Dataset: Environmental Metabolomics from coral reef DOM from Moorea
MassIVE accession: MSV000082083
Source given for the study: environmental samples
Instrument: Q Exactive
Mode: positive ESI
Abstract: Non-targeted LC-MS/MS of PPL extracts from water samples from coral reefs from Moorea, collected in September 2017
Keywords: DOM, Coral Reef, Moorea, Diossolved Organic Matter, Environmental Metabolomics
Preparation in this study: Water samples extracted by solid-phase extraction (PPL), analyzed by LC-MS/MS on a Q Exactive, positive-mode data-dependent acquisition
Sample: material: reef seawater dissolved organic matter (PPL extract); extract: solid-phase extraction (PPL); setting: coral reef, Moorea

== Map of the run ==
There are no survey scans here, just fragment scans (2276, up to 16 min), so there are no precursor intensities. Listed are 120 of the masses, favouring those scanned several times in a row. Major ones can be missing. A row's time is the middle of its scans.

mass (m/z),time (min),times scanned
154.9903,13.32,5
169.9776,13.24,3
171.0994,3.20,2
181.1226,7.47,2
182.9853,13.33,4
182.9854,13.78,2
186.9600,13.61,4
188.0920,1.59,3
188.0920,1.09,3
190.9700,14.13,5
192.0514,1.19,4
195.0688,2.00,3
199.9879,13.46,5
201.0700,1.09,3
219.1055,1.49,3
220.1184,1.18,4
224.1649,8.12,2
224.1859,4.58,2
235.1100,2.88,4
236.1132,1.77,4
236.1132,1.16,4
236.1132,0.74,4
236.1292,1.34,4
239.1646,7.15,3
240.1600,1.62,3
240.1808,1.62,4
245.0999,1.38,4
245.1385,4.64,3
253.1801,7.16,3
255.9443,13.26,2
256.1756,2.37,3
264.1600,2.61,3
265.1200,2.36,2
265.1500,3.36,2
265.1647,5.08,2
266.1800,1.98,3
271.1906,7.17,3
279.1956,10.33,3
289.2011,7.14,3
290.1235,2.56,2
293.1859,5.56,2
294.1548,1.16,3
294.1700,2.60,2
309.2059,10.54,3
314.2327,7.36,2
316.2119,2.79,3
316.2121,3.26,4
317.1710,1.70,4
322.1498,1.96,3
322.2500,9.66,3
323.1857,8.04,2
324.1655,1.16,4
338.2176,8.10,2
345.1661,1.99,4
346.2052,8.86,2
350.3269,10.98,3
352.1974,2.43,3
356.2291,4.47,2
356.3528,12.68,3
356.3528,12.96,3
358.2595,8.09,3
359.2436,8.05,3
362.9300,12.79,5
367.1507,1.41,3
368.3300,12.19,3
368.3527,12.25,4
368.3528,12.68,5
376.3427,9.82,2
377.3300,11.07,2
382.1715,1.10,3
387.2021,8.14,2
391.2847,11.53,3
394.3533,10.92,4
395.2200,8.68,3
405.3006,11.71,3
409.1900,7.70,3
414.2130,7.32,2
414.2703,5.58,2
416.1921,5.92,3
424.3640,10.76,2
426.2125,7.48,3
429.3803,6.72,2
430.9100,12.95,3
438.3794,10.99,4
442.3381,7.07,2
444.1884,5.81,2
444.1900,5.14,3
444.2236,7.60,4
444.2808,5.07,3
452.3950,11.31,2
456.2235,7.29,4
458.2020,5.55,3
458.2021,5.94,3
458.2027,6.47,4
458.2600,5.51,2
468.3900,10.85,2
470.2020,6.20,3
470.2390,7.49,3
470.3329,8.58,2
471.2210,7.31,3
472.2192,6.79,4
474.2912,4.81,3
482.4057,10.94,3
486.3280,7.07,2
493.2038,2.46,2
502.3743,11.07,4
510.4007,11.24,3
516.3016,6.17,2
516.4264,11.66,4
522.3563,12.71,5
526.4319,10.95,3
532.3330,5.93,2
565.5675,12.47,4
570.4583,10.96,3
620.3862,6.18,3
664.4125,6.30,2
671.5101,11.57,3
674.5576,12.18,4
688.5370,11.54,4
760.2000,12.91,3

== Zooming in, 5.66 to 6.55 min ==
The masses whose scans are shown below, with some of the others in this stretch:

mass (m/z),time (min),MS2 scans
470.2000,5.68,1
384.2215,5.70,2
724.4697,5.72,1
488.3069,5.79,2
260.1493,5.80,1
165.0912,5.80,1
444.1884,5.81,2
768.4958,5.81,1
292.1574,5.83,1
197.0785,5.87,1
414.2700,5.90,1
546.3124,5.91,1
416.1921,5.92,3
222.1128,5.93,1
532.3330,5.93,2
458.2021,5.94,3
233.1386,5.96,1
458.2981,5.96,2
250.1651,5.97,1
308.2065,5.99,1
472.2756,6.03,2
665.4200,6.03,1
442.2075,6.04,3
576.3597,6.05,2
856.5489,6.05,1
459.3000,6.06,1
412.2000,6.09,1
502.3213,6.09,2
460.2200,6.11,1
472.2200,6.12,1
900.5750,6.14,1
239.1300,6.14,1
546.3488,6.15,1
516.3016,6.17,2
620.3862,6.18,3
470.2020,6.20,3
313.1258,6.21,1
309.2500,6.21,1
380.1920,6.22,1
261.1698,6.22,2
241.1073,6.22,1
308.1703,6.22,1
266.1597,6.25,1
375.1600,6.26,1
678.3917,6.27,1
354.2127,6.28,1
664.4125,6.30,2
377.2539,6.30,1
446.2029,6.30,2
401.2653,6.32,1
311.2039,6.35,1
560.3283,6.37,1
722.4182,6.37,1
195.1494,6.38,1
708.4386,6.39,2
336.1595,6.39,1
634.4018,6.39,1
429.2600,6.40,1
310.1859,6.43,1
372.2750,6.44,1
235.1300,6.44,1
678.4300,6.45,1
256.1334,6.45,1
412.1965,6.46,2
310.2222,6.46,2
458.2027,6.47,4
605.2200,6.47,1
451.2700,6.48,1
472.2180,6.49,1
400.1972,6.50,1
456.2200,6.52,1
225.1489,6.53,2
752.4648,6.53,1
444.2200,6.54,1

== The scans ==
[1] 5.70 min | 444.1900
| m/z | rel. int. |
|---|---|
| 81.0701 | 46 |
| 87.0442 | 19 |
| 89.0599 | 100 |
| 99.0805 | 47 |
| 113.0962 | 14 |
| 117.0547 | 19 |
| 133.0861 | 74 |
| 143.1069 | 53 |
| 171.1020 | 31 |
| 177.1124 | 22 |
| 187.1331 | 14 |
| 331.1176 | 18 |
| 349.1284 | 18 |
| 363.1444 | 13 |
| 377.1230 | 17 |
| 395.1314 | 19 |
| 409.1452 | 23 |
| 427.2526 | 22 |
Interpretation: Candidate ion formulas, none certain: C19H31N3O7P+ 0.69. Top candidate: [M+H]+ of C19H30N3O7P. Under C19H31N3O7P+: fragments: 187.1331 C10H19O3+, 177.1124 C8H17O4+, 171.1020 C9H15O3+, 143.1069 C8H15O2+, 133.0861 C6H13O3+, 117.0547 C5H9O3+, 113.0962 C7H13O+, 99.0805 C6H11O+, 89.0599 C4H9O2+, 87.0442 C4H7O2+, 81.0701 C6H9+. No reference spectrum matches.

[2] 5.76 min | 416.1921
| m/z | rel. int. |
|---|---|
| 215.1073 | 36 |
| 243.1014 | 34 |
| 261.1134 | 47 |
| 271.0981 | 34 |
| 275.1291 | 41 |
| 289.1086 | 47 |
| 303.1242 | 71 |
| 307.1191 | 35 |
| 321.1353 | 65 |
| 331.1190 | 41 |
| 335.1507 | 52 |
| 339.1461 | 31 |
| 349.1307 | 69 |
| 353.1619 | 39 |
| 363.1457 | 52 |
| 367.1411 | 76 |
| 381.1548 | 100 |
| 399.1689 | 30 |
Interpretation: C19H30NO9+; most likely C19H26O9 as [M+NH4]+. No structure assigned.

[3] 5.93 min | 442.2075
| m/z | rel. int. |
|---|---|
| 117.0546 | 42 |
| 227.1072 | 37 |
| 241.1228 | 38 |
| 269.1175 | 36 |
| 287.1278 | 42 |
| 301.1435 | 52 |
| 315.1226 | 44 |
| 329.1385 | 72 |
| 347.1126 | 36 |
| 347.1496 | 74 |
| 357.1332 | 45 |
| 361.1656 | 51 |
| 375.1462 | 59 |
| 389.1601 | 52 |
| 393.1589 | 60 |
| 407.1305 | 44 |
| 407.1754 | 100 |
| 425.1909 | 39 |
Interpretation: C21H32NO9+; most likely C21H28O9 as [M+NH4]+. No structure assigned.
Assigned peaks: 117.0546 C5H9O3+; 227.1072 C15H15O2+; 241.1228 C16H17O2+; 301.1435 C18H21O4+; 315.1226 C18H19O5+; 329.1385 C19H21O5+; 347.1126 C18H19O7+; 347.1496 C19H23O6+; 357.1332 C20H21O6+; 361.1656 C20H25O6+; 389.1601 C21H25O7+ (2 H2O + NH3 lost)

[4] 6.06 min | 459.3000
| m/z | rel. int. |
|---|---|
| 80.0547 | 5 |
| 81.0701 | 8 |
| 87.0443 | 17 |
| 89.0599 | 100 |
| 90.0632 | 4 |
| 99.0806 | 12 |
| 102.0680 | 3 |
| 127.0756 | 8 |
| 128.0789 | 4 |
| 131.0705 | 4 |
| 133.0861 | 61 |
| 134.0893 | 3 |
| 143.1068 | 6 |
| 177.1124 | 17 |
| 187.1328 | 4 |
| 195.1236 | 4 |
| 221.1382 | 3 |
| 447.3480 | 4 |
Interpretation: By mass alone: 143.1068 C8H15O2+, 133.0861 C6H13O3+, 127.0756 C7H11O2+, 99.0806 C6H11O+, 89.0599 C4H9O2+, 87.0443 C4H7O2+, 81.0701 C6H9+. Formula: undetermined. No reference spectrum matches.

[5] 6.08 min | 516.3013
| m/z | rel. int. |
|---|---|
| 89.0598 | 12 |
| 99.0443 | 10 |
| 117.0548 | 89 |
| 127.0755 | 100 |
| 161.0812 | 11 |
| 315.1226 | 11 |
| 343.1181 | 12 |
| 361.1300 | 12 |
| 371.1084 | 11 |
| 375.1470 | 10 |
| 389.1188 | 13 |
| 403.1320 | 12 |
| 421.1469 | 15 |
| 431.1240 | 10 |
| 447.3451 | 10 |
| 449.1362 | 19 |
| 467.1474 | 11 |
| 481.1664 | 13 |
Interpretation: C22H46NO12+; most likely C22H42O12 as [M+NH4]+. No structure assigned. This scan alone may not settle the call.
Possible structures for C22H42O12 [M+NH4]+ (probability): CCOC(=O)CCOCCOCCOCCOCCOCCOCCOCCOCC(=O)OC (0.05); COC(=O)COCCOCCOCCOCCOCCOCCOCCOCCOCC(C)=O (in silico) (0.04); COC(=O)CCCOCCOCCOCCOCCOCCOCCOCCOCC(=O)OC (in silico) (0.03); something else (0.88)
Assigned peaks: 89.0598 C4H9O2+; 99.0443 C5H7O2+; 117.0548 C5H9O3+; 127.0755 C7H11O2+; 161.0812 C7H13O4+

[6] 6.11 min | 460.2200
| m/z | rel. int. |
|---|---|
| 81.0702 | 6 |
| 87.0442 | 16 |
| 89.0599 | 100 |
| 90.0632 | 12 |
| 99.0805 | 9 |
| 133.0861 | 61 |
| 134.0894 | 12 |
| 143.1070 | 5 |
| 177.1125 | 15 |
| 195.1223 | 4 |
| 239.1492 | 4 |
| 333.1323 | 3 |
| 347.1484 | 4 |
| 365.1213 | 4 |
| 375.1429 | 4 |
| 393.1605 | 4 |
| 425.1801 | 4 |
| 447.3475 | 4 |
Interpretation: C21H34NO10+; most likely C21H30O10 as [M+NH4]+. No structure assigned.
Assigned peaks: 81.0702 C6H9+; 87.0442 C4H7O2+; 89.0599 C4H9O2+; 99.0805 C6H11O+; 133.0861 C6H13O3+; 143.1070 C8H15O2+; 177.1125 C8H17O4+; 239.1492 C10H23O6+

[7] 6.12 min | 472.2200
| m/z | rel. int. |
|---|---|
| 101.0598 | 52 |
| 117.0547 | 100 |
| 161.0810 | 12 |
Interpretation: C22H34NO10+; most likely C22H30O10 as [M+NH4]+. No structure assigned. This scan alone may not settle the call.
Assigned peaks: 101.0598 C5H9O2+; 117.0547 C5H9O3+; 161.0810 C7H13O4+

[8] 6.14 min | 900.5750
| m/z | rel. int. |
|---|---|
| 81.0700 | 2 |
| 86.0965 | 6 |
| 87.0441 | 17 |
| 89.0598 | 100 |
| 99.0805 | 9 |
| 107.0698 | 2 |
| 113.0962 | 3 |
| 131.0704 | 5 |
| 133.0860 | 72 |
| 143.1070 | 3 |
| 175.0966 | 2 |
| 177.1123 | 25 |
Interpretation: Tentative composition C40H86NO20+.
Assigned peaks: 87.0441 C4H7O2+; 89.0598 C4H9O2+; 99.0805 C6H11O+; 131.0704 C6H11O3+; 133.0860 C6H13O3+; 177.1123 C8H17O4+

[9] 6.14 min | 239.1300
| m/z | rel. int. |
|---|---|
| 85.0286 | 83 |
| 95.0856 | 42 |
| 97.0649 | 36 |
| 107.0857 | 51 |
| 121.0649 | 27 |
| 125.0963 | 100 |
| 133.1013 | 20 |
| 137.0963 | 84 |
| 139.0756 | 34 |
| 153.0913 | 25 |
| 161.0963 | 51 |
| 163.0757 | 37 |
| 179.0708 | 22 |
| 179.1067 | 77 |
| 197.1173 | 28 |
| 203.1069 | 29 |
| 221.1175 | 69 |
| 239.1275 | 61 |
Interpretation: C13H19O4+; most likely C13H18O4 as [M+H]+. No structure assigned.
Assigned peaks: 85.0286 C4H5O2+; 95.0856 C7H11+; 97.0649 C6H9O+; 107.0857 C8H11+; 121.0649 C8H9O+; 125.0963 C8H13O+; 133.1013 C10H13+; 137.0963 C9H13O+; 139.0756 C8H11O2+; 153.0913 C9H13O2+ (C4H6O2 lost); 161.0963 C11H13O+ (C2H6O3 lost); 163.0757 C10H11O2+ (C3H8O2 lost); 179.0708 C10H11O3+ (C3H8O lost); 179.1067 C11H15O2+ (C2H4O2 lost); 197.1173 C11H17O3+ (C2H2O lost); 203.1069 C13H15O2+ (2 H2O lost); 221.1175 C13H17O3+ (H2O lost); 239.1275 precursor

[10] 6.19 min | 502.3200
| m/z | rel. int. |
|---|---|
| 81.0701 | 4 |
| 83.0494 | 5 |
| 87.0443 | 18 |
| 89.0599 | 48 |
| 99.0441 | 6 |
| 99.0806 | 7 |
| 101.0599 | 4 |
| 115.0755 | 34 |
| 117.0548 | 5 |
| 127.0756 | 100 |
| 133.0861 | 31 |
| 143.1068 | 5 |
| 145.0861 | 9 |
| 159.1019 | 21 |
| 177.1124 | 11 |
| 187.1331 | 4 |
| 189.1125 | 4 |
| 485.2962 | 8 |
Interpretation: The ion is best explained as C26H48NO6S+.
Assigned peaks: 81.0701 C6H9+; 83.0494 C5H7O+; 87.0443 C4H7O2+; 99.0441 C5H7O2+; 99.0806 C6H11O+; 115.0755 C6H11O2+; 117.0548 C5H9O3+; 127.0756 C7H11O2+; 143.1068 C8H15O2+; 145.0861 C7H13O3+; 159.1019 C8H15O3+; 189.1125 C9H17O4+

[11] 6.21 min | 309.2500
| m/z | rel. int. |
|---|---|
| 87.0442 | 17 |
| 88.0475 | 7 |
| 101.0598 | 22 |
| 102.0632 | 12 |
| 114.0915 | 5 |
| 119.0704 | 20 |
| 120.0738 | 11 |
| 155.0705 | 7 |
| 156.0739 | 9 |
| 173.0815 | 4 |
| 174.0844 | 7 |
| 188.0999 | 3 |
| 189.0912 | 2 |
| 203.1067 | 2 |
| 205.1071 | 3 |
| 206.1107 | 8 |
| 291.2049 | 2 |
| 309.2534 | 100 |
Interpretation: By mass alone: 114.0915 C6H12NO+, 101.0598 C5H9O2+, 87.0442 C4H7O2+. Formula: undetermined. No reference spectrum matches.

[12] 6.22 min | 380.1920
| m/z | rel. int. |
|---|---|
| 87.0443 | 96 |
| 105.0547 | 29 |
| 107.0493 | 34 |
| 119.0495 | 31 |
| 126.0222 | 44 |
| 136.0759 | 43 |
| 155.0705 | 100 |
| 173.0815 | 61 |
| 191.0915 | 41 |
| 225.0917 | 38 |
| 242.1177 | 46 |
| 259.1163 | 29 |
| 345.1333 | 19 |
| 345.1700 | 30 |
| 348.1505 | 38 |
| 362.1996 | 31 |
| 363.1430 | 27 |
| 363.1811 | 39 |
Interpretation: Composition C16H30NO9+; not identified further. This scan alone may not settle the call.
Assigned peaks: 87.0443 C4H7O2+; 105.0547 C4H9O3+; 107.0493 C7H7O+; 119.0495 C8H7O+; 155.0705 C8H11O3+; 173.0815 C8H13O4+; 191.0915 C8H15O5+

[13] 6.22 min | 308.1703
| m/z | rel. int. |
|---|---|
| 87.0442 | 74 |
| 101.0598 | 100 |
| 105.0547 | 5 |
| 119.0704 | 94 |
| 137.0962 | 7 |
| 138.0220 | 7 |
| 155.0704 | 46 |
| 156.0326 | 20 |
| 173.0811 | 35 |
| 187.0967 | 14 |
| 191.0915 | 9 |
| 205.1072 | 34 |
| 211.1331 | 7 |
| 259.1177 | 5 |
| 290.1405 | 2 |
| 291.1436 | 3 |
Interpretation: [M+NH4]+ of C13H22O7; best candidate, uncertain: COC(=O)CC(C)OC(=O)CC(C)OC(=O)CC(C)O.
Possible structures for C13H22O7 [M+NH4]+ (probability): COC(=O)CC(C)OC(=O)CC(C)OC(=O)CC(C)O (0.51); something else (0.49)
Assigned peaks: 87.0442 C4H7O2+; 101.0598 C5H9O2+; 105.0547 C4H9O3+; 119.0704 C5H11O3+; 137.0962 C9H13O+; 155.0704 C8H11O3+; 173.0811 C8H13O4+; 187.0967 C9H15O4+; 191.0915 C8H15O5+; 205.1072 C9H17O5+; 211.1331 C12H19O3+; 259.1177 C12H19O6+

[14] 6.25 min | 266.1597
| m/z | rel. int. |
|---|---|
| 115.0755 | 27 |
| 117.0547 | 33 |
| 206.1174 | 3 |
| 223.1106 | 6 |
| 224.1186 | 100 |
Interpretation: By mass alone: 117.0547 C5H9O3+, 115.0755 C6H11O2+. Formula: undetermined. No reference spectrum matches.

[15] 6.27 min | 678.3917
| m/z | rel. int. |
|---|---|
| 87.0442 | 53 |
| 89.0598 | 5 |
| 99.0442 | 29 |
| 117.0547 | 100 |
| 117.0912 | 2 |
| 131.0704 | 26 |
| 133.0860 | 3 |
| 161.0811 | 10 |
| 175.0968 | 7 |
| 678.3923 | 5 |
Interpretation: Tentatively COC(=O)CCOCCOCCOCCOCCOCCOCCOCCOCCOCCOCCOCCOCC(=O)OC or a related isomer (C29H56O16, [M+NH4]+). Likely class: Carboxylic acids and derivatives.
Possible structures for C29H56O16 [M+NH4]+ (probability): COC(=O)CCOCCOCCOCCOCCOCCOCCOCCOCCOCCOCCOCCOCC(=O)OC (0.37); COC(=O)CCOCCOCCOCCOCCOCCOCCOCCOCCOCCOCCOCCOCCC(=O)O (0.25); CC(=O)OCCOCCOCCOCCOCCOCCOCCOCCOCCOCCOCCOCCOCCC(=O)O (0.07); COC(=O)COCCOCCOCCOCCOCCOCCOCCOCCOCCOCCOCCOCCOC(C)=O (0.04); something else (0.27)
Assigned peaks: 87.0442 C4H7O2+; 89.0598 C4H9O2+; 99.0442 C5H7O2+; 117.0547 C5H9O3+; 131.0704 C6H11O3+; 161.0811 C7H13O4+; 175.0968 C8H15O4+; 678.3923 precursor

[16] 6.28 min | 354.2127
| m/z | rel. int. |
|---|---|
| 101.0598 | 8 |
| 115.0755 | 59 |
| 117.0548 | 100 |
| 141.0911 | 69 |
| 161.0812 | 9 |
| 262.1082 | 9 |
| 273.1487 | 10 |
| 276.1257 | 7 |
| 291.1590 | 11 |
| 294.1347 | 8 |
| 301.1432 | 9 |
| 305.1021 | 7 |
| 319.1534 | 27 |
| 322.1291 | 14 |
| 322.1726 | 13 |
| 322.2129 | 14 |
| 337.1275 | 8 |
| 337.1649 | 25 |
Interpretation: C15H32NO8+; most likely C15H28O8 as [M+NH4]+. No structure assigned.
Assigned peaks: 101.0598 C5H9O2+; 115.0755 C6H11O2+; 117.0548 C5H9O3+; 141.0911 C8H13O2+; 161.0812 C7H13O4+

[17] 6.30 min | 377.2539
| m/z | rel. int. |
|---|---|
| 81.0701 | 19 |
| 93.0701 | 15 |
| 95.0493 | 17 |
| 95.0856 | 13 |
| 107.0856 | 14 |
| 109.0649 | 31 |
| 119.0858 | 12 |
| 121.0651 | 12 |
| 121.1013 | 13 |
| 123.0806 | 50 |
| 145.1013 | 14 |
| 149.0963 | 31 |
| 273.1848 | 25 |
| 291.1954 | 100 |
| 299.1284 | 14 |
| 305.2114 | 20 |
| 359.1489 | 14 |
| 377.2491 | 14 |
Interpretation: C19H37O7+; most likely C19H36O7 as [M+H]+. No structure assigned.
Assigned peaks: 81.0701 C6H9+; 93.0701 C7H9+; 95.0493 C6H7O+; 95.0856 C7H11+; 107.0856 C8H11+; 109.0649 C7H9O+; 119.0858 C9H11+; 121.0651 C8H9O+; 121.1013 C9H13+; 123.0806 C8H11O+; 145.1013 C11H13+; 149.0963 C10H13O+; 273.1848 C18H25O2+; 291.1954 C18H27O3+; 305.2114 C19H29O3+

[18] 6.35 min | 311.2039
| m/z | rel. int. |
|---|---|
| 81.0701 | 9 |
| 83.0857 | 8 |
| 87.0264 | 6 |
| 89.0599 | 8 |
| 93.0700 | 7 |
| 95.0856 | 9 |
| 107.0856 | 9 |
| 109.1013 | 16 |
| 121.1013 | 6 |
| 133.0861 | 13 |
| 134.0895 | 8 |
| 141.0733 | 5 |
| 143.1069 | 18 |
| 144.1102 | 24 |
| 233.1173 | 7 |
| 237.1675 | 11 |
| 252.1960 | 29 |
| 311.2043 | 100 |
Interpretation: By mass alone: 143.1069 C8H15O2+, 121.1013 C9H13+, 109.1013 C8H13+, 107.0856 C8H11+, 95.0856 C7H11+, 93.0700 C7H9+, 89.0599 C4H9O2+, 83.0857 C6H11+, 81.0701 C6H9+. Formula: undetermined. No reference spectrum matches.

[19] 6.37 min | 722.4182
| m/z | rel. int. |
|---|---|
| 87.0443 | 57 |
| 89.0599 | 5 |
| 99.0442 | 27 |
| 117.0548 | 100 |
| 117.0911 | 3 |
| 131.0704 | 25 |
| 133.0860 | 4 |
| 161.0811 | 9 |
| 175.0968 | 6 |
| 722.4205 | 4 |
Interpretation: Tentatively COC(=O)CCOCCOCCOCCOCCOCCOCCOCCOCCOCCOCCOCCOCCOCC(=O)OC or a related isomer (C31H60O17, [M+NH4]+). Likely class: Carboxylic acids and derivatives.
Possible structures for C31H60O17 [M+NH4]+ (probability): COC(=O)CCOCCOCCOCCOCCOCCOCCOCCOCCOCCOCCOCCOCCOCC(=O)OC (0.28); COC(=O)CCOCCOCCOCCOCCOCCOCCOCCOCCOCCOCCOCCOCCOCCC(=O)O (0.22); something else (0.50)
Assigned peaks: 87.0443 C4H7O2+; 89.0599 C4H9O2+; 99.0442 C5H7O2+; 117.0548 C5H9O3+; 131.0704 C6H11O3+; 161.0811 C7H13O4+; 175.0968 C8H15O4+; 722.4205 precursor

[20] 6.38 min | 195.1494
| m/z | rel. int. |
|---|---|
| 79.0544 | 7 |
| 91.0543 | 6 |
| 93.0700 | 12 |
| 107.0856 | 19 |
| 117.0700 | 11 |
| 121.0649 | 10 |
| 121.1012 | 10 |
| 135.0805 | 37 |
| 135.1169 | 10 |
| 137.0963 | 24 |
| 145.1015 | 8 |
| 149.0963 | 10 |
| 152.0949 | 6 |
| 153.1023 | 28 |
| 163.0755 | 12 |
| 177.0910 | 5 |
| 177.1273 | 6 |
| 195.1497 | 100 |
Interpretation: Composition C11H19N2O+; not identified further.
Assigned peaks: 79.0544 C6H7+; 91.0543 C7H7+; 93.0700 C7H9+; 107.0856 C8H11+ (C3H8N2O lost); 117.0700 C9H9+; 121.0649 C8H9O+ (C3H10N2 lost); 121.1012 C9H13+ (C2H6N2O lost); 135.0805 C9H11O+ (C2H8N2 lost); 135.1169 C10H15+ (CH4N2O lost); 137.0963 C9H13O+ (C2H6N2 lost); 149.0963 C10H13O+ (CH6N2 lost); 152.0949 C8H12N2O+•; 153.1023 C8H13N2O+ (C3H6 lost); 195.1497 precursor

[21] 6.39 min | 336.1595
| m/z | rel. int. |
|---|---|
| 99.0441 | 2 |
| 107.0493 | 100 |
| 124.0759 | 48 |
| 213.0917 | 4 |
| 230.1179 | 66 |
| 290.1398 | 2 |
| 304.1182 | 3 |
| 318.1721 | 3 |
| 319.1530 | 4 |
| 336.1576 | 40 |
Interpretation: Tentatively 2-[[bis[(2-hydroxyphenyl)methyl]amino]methyl]phenol, Oc1ccccc1CN(Cc1ccccc1O)Cc1ccccc1O or a related isomer (C21H21NO3, [M+H]+).
Possible structures for C21H21NO3 [M+H]+ (probability): 2-[[bis[(2-hydroxyphenyl)methyl]amino]methyl]phenol, Oc1ccccc1CN(Cc1ccccc1O)Cc1ccccc1O (0.29); something else (0.71)
Assigned peaks: 107.0493 C7H7O+; 124.0759 C7H10NO+; 213.0917 C14H13O2+; 230.1179 C14H16NO2+; 336.1576 precursor

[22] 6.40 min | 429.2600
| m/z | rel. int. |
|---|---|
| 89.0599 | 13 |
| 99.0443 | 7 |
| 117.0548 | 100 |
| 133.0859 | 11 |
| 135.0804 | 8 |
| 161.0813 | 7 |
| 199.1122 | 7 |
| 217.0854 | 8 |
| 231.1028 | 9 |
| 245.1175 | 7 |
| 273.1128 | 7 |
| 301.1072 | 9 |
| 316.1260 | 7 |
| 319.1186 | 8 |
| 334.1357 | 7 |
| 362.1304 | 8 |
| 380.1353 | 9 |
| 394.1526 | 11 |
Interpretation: By mass alone: 161.0813 C7H13O4+, 135.0804 C9H11O+, 133.0859 C6H13O3+, 117.0548 C5H9O3+, 99.0443 C5H7O2+, 89.0599 C4H9O2+. Candidate ion formulas, none certain: C21H37N2O7+ 0.22. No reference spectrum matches.

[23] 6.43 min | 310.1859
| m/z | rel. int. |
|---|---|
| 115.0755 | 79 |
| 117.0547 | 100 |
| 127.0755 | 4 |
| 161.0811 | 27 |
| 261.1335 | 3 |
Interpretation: Tentative composition C13H28NO7+.
Assigned peaks: 115.0755 C6H11O2+; 117.0547 C5H9O3+; 127.0755 C7H11O2+; 161.0811 C7H13O4+

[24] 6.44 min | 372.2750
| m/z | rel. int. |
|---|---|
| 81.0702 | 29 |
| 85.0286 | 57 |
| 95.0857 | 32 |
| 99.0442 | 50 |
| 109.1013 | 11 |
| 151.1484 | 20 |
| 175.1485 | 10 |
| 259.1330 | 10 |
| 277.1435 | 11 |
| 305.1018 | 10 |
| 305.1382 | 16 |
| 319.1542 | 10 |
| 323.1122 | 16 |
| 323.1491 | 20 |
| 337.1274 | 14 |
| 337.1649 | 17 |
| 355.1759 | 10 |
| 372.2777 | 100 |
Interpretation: By mass alone: 151.1484 C11H19+, 109.1013 C8H13+, 99.0442 C5H7O2+, 95.0857 C7H11+, 85.0286 C4H5O2+, 81.0702 C6H9+. Candidate ion formulas, none certain: C20H38NO5+ 0.23. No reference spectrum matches.

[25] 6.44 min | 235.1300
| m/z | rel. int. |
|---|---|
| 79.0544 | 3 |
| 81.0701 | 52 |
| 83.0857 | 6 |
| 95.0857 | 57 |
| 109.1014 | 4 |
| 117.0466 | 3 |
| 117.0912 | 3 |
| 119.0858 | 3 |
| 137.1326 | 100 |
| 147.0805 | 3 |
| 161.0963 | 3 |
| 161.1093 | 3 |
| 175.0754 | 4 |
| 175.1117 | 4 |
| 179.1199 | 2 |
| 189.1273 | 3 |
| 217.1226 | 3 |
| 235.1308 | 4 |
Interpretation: Tentative composition C12H20NaO3+. This spectrum alone may not be enough to confirm it.
Assigned peaks: 81.0701 C6H9+; 83.0857 C6H11+; 95.0857 C7H11+; 109.1014 C8H13+; 137.1326 C10H17+ (C2H3NaO3 lost); 175.1117 C12H15O+; 235.1308 precursor

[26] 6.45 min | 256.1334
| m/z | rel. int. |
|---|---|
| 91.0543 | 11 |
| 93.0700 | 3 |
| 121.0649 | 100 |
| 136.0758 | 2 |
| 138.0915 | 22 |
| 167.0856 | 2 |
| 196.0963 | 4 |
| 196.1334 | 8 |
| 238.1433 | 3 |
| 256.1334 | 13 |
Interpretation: [M+H]+ of C16H17NO2; best candidate, uncertain: N-[2-(4-hydroxyphenyl)ethyl]-2-phenylacetamide, O=C(Cc1ccccc1)NCCc1ccc(O)cc1.
Possible structures for C16H17NO2 [M+H]+ (probability): N-[2-(4-hydroxyphenyl)ethyl]-2-phenylacetamide, O=C(Cc1ccccc1)NCCc1ccc(O)cc1 (0.67); something else (0.33)
Assigned peaks: 91.0543 C7H7+; 121.0649 C8H9O+; 138.0915 C8H12NO+; 256.1334 precursor

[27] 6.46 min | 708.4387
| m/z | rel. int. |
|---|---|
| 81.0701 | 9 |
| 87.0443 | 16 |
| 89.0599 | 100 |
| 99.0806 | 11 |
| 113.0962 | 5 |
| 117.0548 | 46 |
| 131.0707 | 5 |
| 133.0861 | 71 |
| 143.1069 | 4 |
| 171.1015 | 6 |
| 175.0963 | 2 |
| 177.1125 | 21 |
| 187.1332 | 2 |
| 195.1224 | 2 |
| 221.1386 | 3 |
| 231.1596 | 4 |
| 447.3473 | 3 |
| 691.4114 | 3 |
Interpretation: Tentative composition C31H66NO16+.
Assigned peaks: 81.0701 C6H9+; 87.0443 C4H7O2+; 89.0599 C4H9O2+; 99.0806 C6H11O+; 113.0962 C7H13O+; 117.0548 C5H9O3+; 131.0707 C6H11O3+; 133.0861 C6H13O3+; 143.1069 C8H15O2+; 171.1015 C9H15O3+; 177.1125 C8H17O4+

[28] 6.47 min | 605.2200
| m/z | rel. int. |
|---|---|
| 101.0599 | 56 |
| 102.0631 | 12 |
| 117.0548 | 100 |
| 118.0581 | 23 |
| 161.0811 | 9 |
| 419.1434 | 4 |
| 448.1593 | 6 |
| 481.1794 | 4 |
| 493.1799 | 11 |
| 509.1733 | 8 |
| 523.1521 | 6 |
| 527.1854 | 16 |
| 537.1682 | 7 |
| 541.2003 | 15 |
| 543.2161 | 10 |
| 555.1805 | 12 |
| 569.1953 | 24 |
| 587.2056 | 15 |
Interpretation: By mass alone: 161.0811 C7H13O4+, 117.0548 C5H9O3+, 101.0599 C5H9O2+. Candidate ion formulas, none certain: C35H30FN4O5+ 0.08. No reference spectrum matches.

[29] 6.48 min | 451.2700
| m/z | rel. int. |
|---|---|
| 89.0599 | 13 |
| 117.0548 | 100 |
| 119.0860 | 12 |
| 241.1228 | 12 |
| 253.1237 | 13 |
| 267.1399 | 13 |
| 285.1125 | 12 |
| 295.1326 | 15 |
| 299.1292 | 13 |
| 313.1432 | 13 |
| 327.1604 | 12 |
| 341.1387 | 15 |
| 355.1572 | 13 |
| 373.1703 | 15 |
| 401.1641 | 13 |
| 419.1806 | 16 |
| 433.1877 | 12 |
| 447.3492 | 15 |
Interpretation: Tentative composition C25H39O7+.
Assigned peaks: 117.0548 C5H9O3+; 119.0860 C9H11+; 241.1228 C16H17O2+

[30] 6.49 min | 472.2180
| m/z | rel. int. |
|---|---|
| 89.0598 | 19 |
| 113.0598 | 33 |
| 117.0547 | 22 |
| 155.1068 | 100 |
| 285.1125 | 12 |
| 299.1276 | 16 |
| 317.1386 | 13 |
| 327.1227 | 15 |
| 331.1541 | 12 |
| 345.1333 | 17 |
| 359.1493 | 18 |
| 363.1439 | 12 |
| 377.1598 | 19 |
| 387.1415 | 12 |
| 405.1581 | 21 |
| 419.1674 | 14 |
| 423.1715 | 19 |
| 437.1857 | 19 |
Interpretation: C22H34NO10+; most likely C22H30O10 as [M+NH4]+. No structure assigned.
Assigned peaks: 89.0598 C4H9O2+; 113.0598 C6H9O2+; 117.0547 C5H9O3+; 155.1068 C9H15O2+; 327.1227 C19H19O5+; 331.1541 C19H23O5+; 345.1333 C19H21O6+; 359.1493 C20H23O6+; 363.1439 C19H23O7+; 377.1598 C20H25O7+

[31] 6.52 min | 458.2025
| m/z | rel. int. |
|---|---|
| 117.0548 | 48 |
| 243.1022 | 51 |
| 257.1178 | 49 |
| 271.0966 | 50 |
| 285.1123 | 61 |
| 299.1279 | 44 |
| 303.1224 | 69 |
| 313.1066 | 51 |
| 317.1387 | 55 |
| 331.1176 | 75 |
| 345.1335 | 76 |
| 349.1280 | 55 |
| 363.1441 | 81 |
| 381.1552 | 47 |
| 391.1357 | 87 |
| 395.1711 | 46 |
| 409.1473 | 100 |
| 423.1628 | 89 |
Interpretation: C21H32NO10+; most likely C21H28O10 as [M+NH4]+. No structure assigned.
Assigned peaks: 117.0548 C5H9O3+; 243.1022 C15H15O3+; 299.1279 C18H19O4+; 313.1066 C18H17O5+; 317.1387 C18H21O5+; 331.1176 C18H19O6+; 345.1335 C19H21O6+; 349.1280 C18H21O7+; 363.1441 C19H23O7+; 381.1552 C19H25O8+ (C2H7NO2 lost); 395.1711 C20H27O8+ (CH5NO2 lost)

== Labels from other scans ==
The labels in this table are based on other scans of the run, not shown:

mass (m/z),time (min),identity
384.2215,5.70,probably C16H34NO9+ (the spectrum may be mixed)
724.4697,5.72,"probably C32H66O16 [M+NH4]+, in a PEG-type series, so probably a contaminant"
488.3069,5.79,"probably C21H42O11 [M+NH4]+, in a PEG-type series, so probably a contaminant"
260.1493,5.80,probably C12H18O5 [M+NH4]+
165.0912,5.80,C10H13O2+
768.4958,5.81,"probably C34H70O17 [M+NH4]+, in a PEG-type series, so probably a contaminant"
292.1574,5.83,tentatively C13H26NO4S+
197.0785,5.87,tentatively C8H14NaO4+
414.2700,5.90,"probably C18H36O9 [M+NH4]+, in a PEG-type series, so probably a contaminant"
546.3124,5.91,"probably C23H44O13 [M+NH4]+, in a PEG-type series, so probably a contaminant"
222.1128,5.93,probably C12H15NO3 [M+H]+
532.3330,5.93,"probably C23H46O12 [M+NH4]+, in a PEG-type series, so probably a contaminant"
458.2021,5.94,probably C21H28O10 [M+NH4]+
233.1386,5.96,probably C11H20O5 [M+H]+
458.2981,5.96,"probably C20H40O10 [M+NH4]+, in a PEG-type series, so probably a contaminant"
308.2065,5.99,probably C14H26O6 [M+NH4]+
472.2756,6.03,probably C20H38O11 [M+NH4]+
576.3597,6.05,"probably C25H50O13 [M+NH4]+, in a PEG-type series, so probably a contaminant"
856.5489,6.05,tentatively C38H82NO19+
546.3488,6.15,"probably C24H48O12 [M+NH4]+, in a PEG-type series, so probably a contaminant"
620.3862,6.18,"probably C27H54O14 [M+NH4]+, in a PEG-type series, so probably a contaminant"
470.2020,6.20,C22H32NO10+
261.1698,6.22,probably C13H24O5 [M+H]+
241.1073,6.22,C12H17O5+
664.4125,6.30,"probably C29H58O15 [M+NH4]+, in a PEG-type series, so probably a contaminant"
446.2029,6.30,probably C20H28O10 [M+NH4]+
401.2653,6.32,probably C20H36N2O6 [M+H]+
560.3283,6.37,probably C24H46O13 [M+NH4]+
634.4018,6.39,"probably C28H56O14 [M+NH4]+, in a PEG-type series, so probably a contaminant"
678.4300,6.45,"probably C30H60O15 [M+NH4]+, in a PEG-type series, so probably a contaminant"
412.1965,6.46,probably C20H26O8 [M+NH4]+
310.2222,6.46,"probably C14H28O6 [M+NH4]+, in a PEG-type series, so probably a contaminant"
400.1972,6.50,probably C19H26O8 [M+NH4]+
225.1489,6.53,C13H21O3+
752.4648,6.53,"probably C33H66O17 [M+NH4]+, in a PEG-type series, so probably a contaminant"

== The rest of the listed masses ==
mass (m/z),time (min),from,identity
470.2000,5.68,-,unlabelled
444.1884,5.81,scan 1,unlabelled
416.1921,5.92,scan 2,probably C19H26O9 [M+NH4]+
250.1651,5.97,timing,probably [M+NH4]+ of the molecule that gives 233.1386 (C11H20O5)
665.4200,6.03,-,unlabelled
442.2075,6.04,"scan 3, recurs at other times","probably C21H28O9 [M+NH4]+ (perhaps background, or a peak's tail)"
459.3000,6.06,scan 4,unlabelled
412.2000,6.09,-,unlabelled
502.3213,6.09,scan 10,"C26H48NO6S+, in a PEG-type series, so probably a contaminant"
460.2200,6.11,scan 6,probably C21H30O10 [M+NH4]+
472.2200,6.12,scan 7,probably C22H30O10 [M+NH4]+
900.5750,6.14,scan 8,tentatively C40H86NO20+
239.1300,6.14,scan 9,probably C13H18O4 [M+H]+
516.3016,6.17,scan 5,probably C22H42O12 [M+NH4]+
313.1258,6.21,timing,probably [M+Na]+ of the molecule that gives 308.1703 (tentatively COC(=O)CC(C)OC(=O)CC(C)OC(=O)CC(C)O)
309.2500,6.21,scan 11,unlabelled
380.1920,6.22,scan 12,probably C16H30NO9+
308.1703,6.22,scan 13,"tentatively COC(=O)CC(C)OC(=O)CC(C)OC(=O)CC(C)O, C13H22O7 [M+NH4]+"
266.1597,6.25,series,"likely an ethoxylated polymer, one of a series with steps of C2H4O"
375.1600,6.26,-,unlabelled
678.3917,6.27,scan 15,"tentatively COC(=O)CCOCCOCCOCCOCCOCCOCCOCCOCCOCCOCCOCCOCC(=O)OC or an isomer, C29H56O16 [M+NH4]+, usually a lab contaminant"
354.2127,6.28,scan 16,"probably C15H28O8 [M+NH4]+, in a PEG-type series, so probably a contaminant"
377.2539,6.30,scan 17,probably C19H36O7 [M+H]+
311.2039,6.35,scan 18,unlabelled
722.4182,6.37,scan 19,"tentatively COC(=O)CCOCCOCCOCCOCCOCCOCCOCCOCCOCCOCCOCCOCCOCC(=O)OC or an isomer, C31H60O17 [M+NH4]+, usually a lab contaminant"
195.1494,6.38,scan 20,C11H19N2O+
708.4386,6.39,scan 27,"tentatively C31H66NO16+, in a PEG-type series, so probably a contaminant"
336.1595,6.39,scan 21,"tentatively 2-[[bis[(2-hydroxyphenyl)methyl]amino]methyl]phenol or an isomer, C21H21NO3 [M+H]+"
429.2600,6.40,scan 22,unlabelled
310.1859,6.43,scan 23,"tentatively C13H28NO7+, in a PEG-type series, so probably a contaminant"
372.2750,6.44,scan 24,unlabelled
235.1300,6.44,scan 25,tentatively C12H20NaO3+
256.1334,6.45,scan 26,"tentatively N-[2-(4-hydroxyphenyl)ethyl]-2-phenylacetamide, C16H17NO2 [M+H]+"
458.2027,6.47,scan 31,probably C21H28O10 [M+NH4]+
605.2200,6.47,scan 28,unlabelled
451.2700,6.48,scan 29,tentatively C25H39O7+
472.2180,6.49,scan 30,probably C22H30O10 [M+NH4]+
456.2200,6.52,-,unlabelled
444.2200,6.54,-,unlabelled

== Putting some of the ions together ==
- At 5.96 min, 2 masses probably come from one molecule, C11H20O5: 233.1386 [M+H]+ and 250.1651 [M+NH4]+.
- At 6.22 min, 2 masses probably come from one molecule, tentatively COC(=O)CC(C)OC(=O)CC(C)OC(=O)CC(C)O (C13H22O7): 308.1703 [M+NH4]+ and 313.1258 [M+Na]+.